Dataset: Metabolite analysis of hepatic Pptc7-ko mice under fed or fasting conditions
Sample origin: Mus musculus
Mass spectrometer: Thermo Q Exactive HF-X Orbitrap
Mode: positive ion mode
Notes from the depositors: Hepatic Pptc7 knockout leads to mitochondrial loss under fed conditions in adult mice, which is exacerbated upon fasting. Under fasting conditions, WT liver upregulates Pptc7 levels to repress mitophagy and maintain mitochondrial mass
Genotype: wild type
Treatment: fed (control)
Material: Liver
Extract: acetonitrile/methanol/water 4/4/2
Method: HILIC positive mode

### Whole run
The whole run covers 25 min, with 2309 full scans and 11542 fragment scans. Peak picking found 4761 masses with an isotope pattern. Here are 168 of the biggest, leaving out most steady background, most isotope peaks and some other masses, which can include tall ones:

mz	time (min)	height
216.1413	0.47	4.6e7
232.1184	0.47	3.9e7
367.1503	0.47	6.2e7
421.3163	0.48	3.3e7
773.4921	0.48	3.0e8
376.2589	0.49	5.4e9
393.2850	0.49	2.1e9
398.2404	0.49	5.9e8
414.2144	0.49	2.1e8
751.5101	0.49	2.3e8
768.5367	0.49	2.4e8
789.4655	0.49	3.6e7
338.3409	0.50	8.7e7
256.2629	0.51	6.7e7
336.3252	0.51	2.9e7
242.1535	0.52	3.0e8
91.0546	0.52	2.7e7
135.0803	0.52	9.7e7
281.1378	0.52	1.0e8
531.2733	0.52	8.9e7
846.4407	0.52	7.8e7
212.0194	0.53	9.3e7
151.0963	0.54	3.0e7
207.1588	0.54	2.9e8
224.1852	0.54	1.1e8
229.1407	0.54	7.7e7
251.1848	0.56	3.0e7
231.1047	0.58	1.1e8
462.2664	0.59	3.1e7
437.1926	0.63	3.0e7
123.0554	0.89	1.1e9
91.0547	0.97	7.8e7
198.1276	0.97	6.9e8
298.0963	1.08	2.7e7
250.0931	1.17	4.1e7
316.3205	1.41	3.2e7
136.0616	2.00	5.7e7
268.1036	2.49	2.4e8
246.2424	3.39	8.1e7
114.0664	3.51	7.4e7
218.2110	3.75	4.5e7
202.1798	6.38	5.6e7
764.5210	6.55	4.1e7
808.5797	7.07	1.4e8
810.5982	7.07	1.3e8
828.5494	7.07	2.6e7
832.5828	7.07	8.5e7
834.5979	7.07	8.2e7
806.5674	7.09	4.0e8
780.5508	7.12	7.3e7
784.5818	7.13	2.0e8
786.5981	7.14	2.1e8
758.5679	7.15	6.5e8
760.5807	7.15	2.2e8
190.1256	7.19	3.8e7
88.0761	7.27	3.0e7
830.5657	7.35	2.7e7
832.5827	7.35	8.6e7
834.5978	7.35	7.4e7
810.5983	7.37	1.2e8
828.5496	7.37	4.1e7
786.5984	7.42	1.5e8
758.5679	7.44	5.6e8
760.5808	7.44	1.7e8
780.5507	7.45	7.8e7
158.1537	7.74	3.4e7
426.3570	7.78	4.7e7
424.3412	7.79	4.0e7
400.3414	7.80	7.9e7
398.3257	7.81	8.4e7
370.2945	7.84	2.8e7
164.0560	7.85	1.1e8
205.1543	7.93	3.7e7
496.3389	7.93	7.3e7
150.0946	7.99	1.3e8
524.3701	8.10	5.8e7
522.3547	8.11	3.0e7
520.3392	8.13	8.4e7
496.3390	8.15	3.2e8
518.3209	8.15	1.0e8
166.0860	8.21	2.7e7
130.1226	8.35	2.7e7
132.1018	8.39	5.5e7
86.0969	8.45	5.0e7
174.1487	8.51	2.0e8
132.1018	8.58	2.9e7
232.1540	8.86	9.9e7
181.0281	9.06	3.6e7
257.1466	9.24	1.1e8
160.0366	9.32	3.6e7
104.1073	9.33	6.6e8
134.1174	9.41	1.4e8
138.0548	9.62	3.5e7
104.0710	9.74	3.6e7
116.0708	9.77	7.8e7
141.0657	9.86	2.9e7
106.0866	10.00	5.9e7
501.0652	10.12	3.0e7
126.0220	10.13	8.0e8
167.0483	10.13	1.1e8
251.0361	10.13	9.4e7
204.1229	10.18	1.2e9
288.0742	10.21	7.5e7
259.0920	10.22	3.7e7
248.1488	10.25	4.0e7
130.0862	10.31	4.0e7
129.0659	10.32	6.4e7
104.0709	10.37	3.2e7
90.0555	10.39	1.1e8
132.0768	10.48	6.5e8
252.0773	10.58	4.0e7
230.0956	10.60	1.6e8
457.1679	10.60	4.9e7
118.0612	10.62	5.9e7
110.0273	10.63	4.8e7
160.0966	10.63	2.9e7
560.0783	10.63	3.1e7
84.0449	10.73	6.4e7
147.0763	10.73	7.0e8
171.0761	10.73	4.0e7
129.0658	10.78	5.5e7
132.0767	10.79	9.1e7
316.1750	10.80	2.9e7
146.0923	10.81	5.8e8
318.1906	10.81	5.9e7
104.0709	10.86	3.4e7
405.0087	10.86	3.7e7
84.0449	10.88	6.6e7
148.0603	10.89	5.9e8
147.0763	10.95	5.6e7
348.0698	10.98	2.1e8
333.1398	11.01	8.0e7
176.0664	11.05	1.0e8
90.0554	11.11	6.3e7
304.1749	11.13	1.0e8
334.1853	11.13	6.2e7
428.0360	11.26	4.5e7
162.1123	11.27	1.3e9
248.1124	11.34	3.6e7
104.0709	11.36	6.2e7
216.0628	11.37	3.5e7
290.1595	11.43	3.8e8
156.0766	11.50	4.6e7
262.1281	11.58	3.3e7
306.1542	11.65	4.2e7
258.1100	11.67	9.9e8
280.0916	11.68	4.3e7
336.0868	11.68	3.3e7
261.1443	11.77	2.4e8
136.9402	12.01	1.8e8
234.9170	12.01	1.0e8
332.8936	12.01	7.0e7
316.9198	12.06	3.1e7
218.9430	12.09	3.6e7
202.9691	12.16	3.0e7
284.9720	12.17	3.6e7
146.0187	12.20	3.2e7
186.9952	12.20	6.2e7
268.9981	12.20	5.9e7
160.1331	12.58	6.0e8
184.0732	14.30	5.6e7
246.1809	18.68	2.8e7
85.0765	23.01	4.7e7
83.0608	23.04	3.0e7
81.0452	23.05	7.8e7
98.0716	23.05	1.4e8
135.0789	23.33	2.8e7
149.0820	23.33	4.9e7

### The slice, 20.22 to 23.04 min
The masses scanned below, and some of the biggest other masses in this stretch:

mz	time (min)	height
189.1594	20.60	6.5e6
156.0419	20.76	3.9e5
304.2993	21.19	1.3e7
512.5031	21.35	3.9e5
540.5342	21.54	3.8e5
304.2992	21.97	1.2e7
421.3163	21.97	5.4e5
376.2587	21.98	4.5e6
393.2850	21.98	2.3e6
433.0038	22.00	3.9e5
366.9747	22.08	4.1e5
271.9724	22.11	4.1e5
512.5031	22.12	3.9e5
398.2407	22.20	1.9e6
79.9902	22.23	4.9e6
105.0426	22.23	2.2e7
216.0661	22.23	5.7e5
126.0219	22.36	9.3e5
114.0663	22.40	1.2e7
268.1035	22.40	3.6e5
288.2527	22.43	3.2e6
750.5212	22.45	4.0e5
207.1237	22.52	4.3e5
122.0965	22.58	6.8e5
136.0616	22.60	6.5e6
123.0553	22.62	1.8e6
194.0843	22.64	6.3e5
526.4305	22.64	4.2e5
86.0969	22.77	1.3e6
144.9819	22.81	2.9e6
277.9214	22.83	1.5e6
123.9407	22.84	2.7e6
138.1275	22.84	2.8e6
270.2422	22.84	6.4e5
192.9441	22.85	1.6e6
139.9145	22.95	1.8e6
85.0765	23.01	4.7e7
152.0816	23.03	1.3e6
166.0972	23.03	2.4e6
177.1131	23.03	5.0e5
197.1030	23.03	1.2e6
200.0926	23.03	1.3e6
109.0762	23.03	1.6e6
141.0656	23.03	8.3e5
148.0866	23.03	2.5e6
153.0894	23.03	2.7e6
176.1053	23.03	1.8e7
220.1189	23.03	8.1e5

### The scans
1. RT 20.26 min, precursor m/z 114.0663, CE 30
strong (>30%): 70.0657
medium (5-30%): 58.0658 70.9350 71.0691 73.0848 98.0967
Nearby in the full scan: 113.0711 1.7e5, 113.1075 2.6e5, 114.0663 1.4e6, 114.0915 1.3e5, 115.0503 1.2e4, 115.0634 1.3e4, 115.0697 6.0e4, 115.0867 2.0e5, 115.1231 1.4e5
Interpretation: Ion C4H8N3O+, likely [M+H]+ of C4H7N3O; structure open.

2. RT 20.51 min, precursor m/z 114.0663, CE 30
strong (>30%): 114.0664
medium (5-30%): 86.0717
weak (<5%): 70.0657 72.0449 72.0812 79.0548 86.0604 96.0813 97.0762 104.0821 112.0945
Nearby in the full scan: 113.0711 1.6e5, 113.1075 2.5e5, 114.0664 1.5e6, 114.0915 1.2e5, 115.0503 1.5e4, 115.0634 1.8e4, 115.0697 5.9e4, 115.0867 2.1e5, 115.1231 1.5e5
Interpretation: [M+H]+ of C4H7N3O; a weak lead is Creatinine, CN1CC(=O)NC1=N or something close to it.
Annotated peaks: 72.0449 C3H6NO+ (loss of CH2N2) | 86.0717 C3H8N3+ (loss of CO) | 114.0664 C4H8N3O+ (precursor)
Chance of each structure: Creatinine, CN1CC(=O)NC1=N as [M+H]+, p=38% | Creatine, CN(CC(=O)O)C(=N)N as [M+H-H2O]+, p=7% | not listed, p=55%

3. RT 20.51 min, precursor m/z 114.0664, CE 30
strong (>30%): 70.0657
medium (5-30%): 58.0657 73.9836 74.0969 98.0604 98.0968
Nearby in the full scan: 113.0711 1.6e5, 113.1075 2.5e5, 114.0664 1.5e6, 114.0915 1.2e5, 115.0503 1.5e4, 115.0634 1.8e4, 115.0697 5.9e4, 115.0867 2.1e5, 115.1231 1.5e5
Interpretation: The ion is C4H8N3O+. This scan alone may not settle the call.

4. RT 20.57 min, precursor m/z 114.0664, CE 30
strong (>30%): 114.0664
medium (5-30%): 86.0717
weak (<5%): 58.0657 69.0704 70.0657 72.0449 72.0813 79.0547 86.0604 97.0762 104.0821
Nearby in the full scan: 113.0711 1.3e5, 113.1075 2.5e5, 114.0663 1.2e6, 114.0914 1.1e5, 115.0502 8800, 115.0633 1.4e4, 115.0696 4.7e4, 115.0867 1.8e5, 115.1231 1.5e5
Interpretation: [M+H]+ of C4H7N3O; a weak lead is Creatinine, CN1CC(=O)NC1=N or something close to it.
Annotated peaks: 58.0657 C3H8N+ (loss of CN2O) | 72.0449 C3H6NO+ (loss of CH2N2) | 86.0717 C3H8N3+ (loss of CO) | 114.0664 C4H8N3O+ (precursor)
Chance of each structure: Creatinine, CN1CC(=O)NC1=N as [M+H]+, p=38% | Creatine, CN(CC(=O)O)C(=N)N as [M+H-H2O]+, p=7% | not listed, p=55%

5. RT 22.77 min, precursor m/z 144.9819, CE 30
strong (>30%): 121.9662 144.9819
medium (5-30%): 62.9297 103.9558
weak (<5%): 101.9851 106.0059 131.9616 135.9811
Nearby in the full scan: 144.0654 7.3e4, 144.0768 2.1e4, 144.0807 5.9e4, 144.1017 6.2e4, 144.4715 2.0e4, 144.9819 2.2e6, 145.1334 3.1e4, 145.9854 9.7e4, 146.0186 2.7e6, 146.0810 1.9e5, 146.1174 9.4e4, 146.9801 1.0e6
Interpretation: Reads as inorganic or metal-containing ion.

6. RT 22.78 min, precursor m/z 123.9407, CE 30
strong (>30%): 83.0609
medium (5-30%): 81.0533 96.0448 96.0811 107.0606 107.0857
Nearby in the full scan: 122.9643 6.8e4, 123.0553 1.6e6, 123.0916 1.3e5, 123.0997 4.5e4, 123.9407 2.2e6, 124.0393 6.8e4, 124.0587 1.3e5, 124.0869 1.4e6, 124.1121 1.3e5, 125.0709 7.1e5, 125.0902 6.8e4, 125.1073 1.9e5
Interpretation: Unknown.

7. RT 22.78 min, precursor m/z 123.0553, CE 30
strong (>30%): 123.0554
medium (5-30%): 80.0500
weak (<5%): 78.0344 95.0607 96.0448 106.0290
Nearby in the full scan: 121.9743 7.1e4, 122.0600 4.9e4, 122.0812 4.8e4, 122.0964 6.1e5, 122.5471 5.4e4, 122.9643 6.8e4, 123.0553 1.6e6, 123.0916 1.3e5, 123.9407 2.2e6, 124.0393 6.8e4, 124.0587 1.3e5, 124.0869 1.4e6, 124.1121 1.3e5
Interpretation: Likely Nicotinamide, NC(=O)c1cccnc1 (C6H6N2O, [M+H]+).
Annotated peaks: 78.0344 C5H4N+ (loss of CH3NO) | 80.0500 C5H6N+ (loss of HNCO) | 95.0607 C5H7N2+ (loss of CO) | 96.0448 C5H6NO+ (loss of HCN) | 106.0290 C6H4NO+ (loss of NH3) | 123.0554 C6H7N2O+ (precursor)
Chance of each structure for C6H6N2O [M+H]+: Nicotinamide, NC(=O)c1cccnc1, p=73% | not listed, p=27%

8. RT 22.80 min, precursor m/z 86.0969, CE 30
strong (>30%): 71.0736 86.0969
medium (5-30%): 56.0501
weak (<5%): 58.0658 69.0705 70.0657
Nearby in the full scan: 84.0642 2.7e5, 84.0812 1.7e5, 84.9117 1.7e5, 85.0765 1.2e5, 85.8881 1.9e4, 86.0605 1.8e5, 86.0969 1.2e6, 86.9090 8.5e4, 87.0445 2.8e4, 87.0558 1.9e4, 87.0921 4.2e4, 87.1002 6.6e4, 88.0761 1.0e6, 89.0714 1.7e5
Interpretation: Best ion formula, uncertain: C5H12N+.
Annotated peaks: 56.0501 C3H6N+ (loss of C2H6) | 86.0969 C5H12N+ (precursor)
Chance of each structure: n,n,n-trimethylethenaminium, C=C[N+](C)(C)C as [M]+, p=17% | diethyl(methanidylidene)azanium, [CH-]=[N+](CC)CC as [M+H]+, p=7% | N-ethenyl-N-methylethanamine, C=CN(C)CC as [M+H]+, p=3% | not listed, p=73%

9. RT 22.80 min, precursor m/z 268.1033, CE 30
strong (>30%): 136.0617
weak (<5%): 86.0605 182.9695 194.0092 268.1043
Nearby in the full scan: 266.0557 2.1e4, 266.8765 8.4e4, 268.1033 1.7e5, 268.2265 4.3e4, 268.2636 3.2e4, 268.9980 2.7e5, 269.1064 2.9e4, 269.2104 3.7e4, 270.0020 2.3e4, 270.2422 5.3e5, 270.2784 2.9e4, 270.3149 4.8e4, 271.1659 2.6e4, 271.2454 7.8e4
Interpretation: [M+H]+ of C10H13N5O4; best candidate, uncertain: Adenosine, Nc1ncnc2c1ncn2C1OC(CO)C(O)C1O.
Annotated peaks: 136.0617 C5H6N5+ | 268.1043 C10H14N5O4+ (precursor)
Chance of each structure for C10H13N5O4 [M+H]+: Adenosine, Nc1ncnc2c1ncn2C1OC(CO)C(O)C1O, p=64% | not listed, p=36%

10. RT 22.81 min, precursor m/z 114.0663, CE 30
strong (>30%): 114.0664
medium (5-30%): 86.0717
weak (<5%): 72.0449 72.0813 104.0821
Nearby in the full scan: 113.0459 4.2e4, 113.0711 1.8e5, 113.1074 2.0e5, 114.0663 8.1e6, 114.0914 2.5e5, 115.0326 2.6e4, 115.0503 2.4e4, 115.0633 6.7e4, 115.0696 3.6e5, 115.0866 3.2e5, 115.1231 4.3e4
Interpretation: [M+H]+ of C4H7N3O; probably Creatinine, CN1CC(=O)NC1=N or a near isomer.
Annotated peaks: 72.0449 C3H6NO+ (loss of CH2N2) | 86.0717 C3H8N3+ (loss of CO) | 114.0664 C4H8N3O+ (precursor)
Chance of each structure: Creatinine, CN1CC(=O)NC1=N as [M+H]+, p=36% | Creatine, CN(CC(=O)O)C(=N)N as [M+H-H2O]+, p=5% | not listed, p=59%

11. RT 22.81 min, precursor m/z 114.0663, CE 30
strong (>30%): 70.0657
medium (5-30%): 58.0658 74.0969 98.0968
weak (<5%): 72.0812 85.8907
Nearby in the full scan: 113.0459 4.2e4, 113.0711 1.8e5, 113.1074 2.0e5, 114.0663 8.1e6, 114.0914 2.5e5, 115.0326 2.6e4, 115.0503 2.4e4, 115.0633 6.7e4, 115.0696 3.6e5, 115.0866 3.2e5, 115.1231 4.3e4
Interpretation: Best ion formula, uncertain: C4H8N3O+. This scan alone may not settle the call.

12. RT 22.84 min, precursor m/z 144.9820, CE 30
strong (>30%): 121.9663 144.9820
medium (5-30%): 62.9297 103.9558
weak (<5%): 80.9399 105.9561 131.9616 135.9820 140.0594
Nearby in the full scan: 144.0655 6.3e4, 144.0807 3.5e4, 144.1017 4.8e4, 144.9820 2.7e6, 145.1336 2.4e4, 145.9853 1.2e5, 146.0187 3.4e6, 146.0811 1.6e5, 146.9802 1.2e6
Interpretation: Reads as inorganic or metal-containing ion.

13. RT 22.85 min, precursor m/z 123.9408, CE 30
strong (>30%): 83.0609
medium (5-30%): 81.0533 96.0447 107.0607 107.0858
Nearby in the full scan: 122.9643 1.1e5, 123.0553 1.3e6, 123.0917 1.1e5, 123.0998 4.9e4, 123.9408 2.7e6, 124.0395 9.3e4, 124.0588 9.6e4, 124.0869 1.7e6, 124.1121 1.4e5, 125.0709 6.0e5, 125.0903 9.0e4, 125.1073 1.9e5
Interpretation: Unassigned.

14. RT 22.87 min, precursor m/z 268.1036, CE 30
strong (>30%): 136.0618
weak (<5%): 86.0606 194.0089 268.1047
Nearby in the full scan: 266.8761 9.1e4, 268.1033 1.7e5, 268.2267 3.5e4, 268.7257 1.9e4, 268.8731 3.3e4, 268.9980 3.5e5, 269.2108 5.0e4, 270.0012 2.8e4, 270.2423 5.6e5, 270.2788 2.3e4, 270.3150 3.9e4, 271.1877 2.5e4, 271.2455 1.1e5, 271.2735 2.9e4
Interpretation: [M+H]+ of C10H13N5O4; best candidate, uncertain: Adenosine, Nc1ncnc2c1ncn2C1OC(CO)C(O)C1O. Class: Purine nucleosides.
Annotated peaks: 136.0618 C5H6N5+ | 268.1047 C10H14N5O4+ (precursor)
Chance of each structure for C10H13N5O4 [M+H]+: Adenosine, Nc1ncnc2c1ncn2C1OC(CO)C(O)C1O, p=64% | not listed, p=36%

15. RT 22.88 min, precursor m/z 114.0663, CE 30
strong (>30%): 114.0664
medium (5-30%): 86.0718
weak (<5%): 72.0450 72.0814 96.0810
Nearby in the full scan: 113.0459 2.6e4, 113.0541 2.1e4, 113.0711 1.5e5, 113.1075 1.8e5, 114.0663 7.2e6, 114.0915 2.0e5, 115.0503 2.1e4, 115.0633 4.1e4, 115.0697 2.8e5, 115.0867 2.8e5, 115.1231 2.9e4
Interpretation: [M+H]+ of C4H7N3O; best candidate, uncertain: Creatinine, CN1CC(=O)NC1=N.
Annotated peaks: 72.0450 C3H6NO+ (loss of CH2N2) | 86.0718 C3H8N3+ (loss of CO) | 114.0664 C4H8N3O+ (precursor)
Chance of each structure for C4H7N3O [M+H]+: Creatinine, CN1CC(=O)NC1=N, p=59% | not listed, p=41%

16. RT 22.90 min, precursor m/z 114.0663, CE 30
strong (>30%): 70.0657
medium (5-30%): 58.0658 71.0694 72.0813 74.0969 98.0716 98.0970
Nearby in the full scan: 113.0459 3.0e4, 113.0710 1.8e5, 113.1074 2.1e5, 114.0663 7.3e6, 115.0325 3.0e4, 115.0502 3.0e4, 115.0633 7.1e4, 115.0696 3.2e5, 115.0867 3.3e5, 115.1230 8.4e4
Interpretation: Best ion formula, uncertain: C4H8N3O+. This scan alone may not settle the call.

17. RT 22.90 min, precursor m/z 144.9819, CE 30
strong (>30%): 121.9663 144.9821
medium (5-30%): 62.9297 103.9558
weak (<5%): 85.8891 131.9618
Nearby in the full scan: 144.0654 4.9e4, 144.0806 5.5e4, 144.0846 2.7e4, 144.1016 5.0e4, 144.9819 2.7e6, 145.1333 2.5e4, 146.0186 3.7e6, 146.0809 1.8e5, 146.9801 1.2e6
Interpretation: Reads as inorganic or metal-containing ion.

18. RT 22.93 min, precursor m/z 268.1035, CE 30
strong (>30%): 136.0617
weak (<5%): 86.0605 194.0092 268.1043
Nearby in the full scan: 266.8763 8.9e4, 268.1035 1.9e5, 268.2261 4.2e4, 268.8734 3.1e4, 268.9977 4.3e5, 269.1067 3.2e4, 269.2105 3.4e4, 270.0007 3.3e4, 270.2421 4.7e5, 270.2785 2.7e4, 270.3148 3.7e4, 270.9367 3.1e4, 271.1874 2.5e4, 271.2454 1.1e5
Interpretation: [M+H]+ of C10H13N5O4; best candidate, uncertain: Adenosine, Nc1ncnc2c1ncn2C1OC(CO)C(O)C1O.
Annotated peaks: 136.0617 C5H6N5+ | 268.1043 C10H14N5O4+ (precursor)
Chance of each structure for C10H13N5O4 [M+H]+: Adenosine, Nc1ncnc2c1ncn2C1OC(CO)C(O)C1O, p=64% | not listed, p=36%

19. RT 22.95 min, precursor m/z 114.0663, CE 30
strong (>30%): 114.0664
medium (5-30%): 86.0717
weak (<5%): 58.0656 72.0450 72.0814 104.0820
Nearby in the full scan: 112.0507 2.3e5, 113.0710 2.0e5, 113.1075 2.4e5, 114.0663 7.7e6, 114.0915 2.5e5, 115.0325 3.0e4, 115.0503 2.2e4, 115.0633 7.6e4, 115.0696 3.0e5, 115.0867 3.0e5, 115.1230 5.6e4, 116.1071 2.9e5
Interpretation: [M+H]+ of C4H7N3O; probably Creatinine, CN1CC(=O)NC1=N or a near isomer.
Annotated peaks: 72.0450 C3H6NO+ (loss of CH2N2) | 86.0717 C3H8N3+ (loss of CO) | 114.0664 C4H8N3O+ (precursor)
Chance of each structure: Creatinine, CN1CC(=O)NC1=N as [M+H]+, p=36% | Creatine, CN(CC(=O)O)C(=N)N as [M+H-H2O]+, p=5% | not listed, p=59%

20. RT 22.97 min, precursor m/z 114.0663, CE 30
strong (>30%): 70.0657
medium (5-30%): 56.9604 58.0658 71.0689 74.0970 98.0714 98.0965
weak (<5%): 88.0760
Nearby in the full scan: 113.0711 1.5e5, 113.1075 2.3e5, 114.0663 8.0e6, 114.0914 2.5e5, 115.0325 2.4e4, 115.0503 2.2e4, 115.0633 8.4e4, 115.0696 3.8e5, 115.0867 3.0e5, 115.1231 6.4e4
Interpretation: The ion is C4H8N3O+. This scan alone may not settle the call.

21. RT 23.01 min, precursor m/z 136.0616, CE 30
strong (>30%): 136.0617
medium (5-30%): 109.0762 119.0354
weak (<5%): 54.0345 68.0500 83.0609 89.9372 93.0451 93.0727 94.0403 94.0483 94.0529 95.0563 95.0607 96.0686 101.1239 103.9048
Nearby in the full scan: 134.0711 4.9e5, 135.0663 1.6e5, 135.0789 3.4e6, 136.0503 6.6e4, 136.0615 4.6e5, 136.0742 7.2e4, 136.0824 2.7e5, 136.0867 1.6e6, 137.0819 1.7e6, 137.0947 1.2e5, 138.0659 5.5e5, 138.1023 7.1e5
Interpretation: The ion is C5H6N5+. The spectrum may be mixed.

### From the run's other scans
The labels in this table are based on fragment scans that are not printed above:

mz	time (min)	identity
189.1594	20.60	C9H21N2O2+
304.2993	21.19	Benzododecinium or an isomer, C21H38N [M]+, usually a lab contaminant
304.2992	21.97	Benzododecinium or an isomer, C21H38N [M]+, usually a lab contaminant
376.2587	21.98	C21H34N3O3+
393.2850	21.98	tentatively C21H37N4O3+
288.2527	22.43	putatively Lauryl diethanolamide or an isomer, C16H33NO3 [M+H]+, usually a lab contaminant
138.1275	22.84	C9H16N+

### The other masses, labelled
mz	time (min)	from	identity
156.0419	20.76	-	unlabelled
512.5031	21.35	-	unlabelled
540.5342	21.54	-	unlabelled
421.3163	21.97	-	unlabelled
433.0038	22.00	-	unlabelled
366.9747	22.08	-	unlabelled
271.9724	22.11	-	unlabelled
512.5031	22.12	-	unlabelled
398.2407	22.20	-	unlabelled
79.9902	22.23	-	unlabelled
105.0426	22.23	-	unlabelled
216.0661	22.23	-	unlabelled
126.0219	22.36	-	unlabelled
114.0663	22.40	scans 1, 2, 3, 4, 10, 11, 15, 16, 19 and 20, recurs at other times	likely Creatinine or an isomer, C4H7N3O [M+H]+ (perhaps background, or a peak's tail)
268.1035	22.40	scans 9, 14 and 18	tentatively Adenosine, C10H13N5O4 [M+H]+
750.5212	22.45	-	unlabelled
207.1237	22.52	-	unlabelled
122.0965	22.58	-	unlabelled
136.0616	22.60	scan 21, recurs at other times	probably C5H6N5+ (the spectrum may be mixed) (perhaps background, or a peak's tail)
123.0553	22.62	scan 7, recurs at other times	likely Nicotinamide, C6H6N2O [M+H]+ (perhaps background, or a peak's tail)
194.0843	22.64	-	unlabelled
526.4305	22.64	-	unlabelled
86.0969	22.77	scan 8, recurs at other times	tentatively C5H12N+ (perhaps background, or a peak's tail)
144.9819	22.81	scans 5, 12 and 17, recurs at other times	probably an inorganic or metal-containing ion (perhaps background, or a peak's tail)
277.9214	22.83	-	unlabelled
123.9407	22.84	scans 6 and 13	unlabelled
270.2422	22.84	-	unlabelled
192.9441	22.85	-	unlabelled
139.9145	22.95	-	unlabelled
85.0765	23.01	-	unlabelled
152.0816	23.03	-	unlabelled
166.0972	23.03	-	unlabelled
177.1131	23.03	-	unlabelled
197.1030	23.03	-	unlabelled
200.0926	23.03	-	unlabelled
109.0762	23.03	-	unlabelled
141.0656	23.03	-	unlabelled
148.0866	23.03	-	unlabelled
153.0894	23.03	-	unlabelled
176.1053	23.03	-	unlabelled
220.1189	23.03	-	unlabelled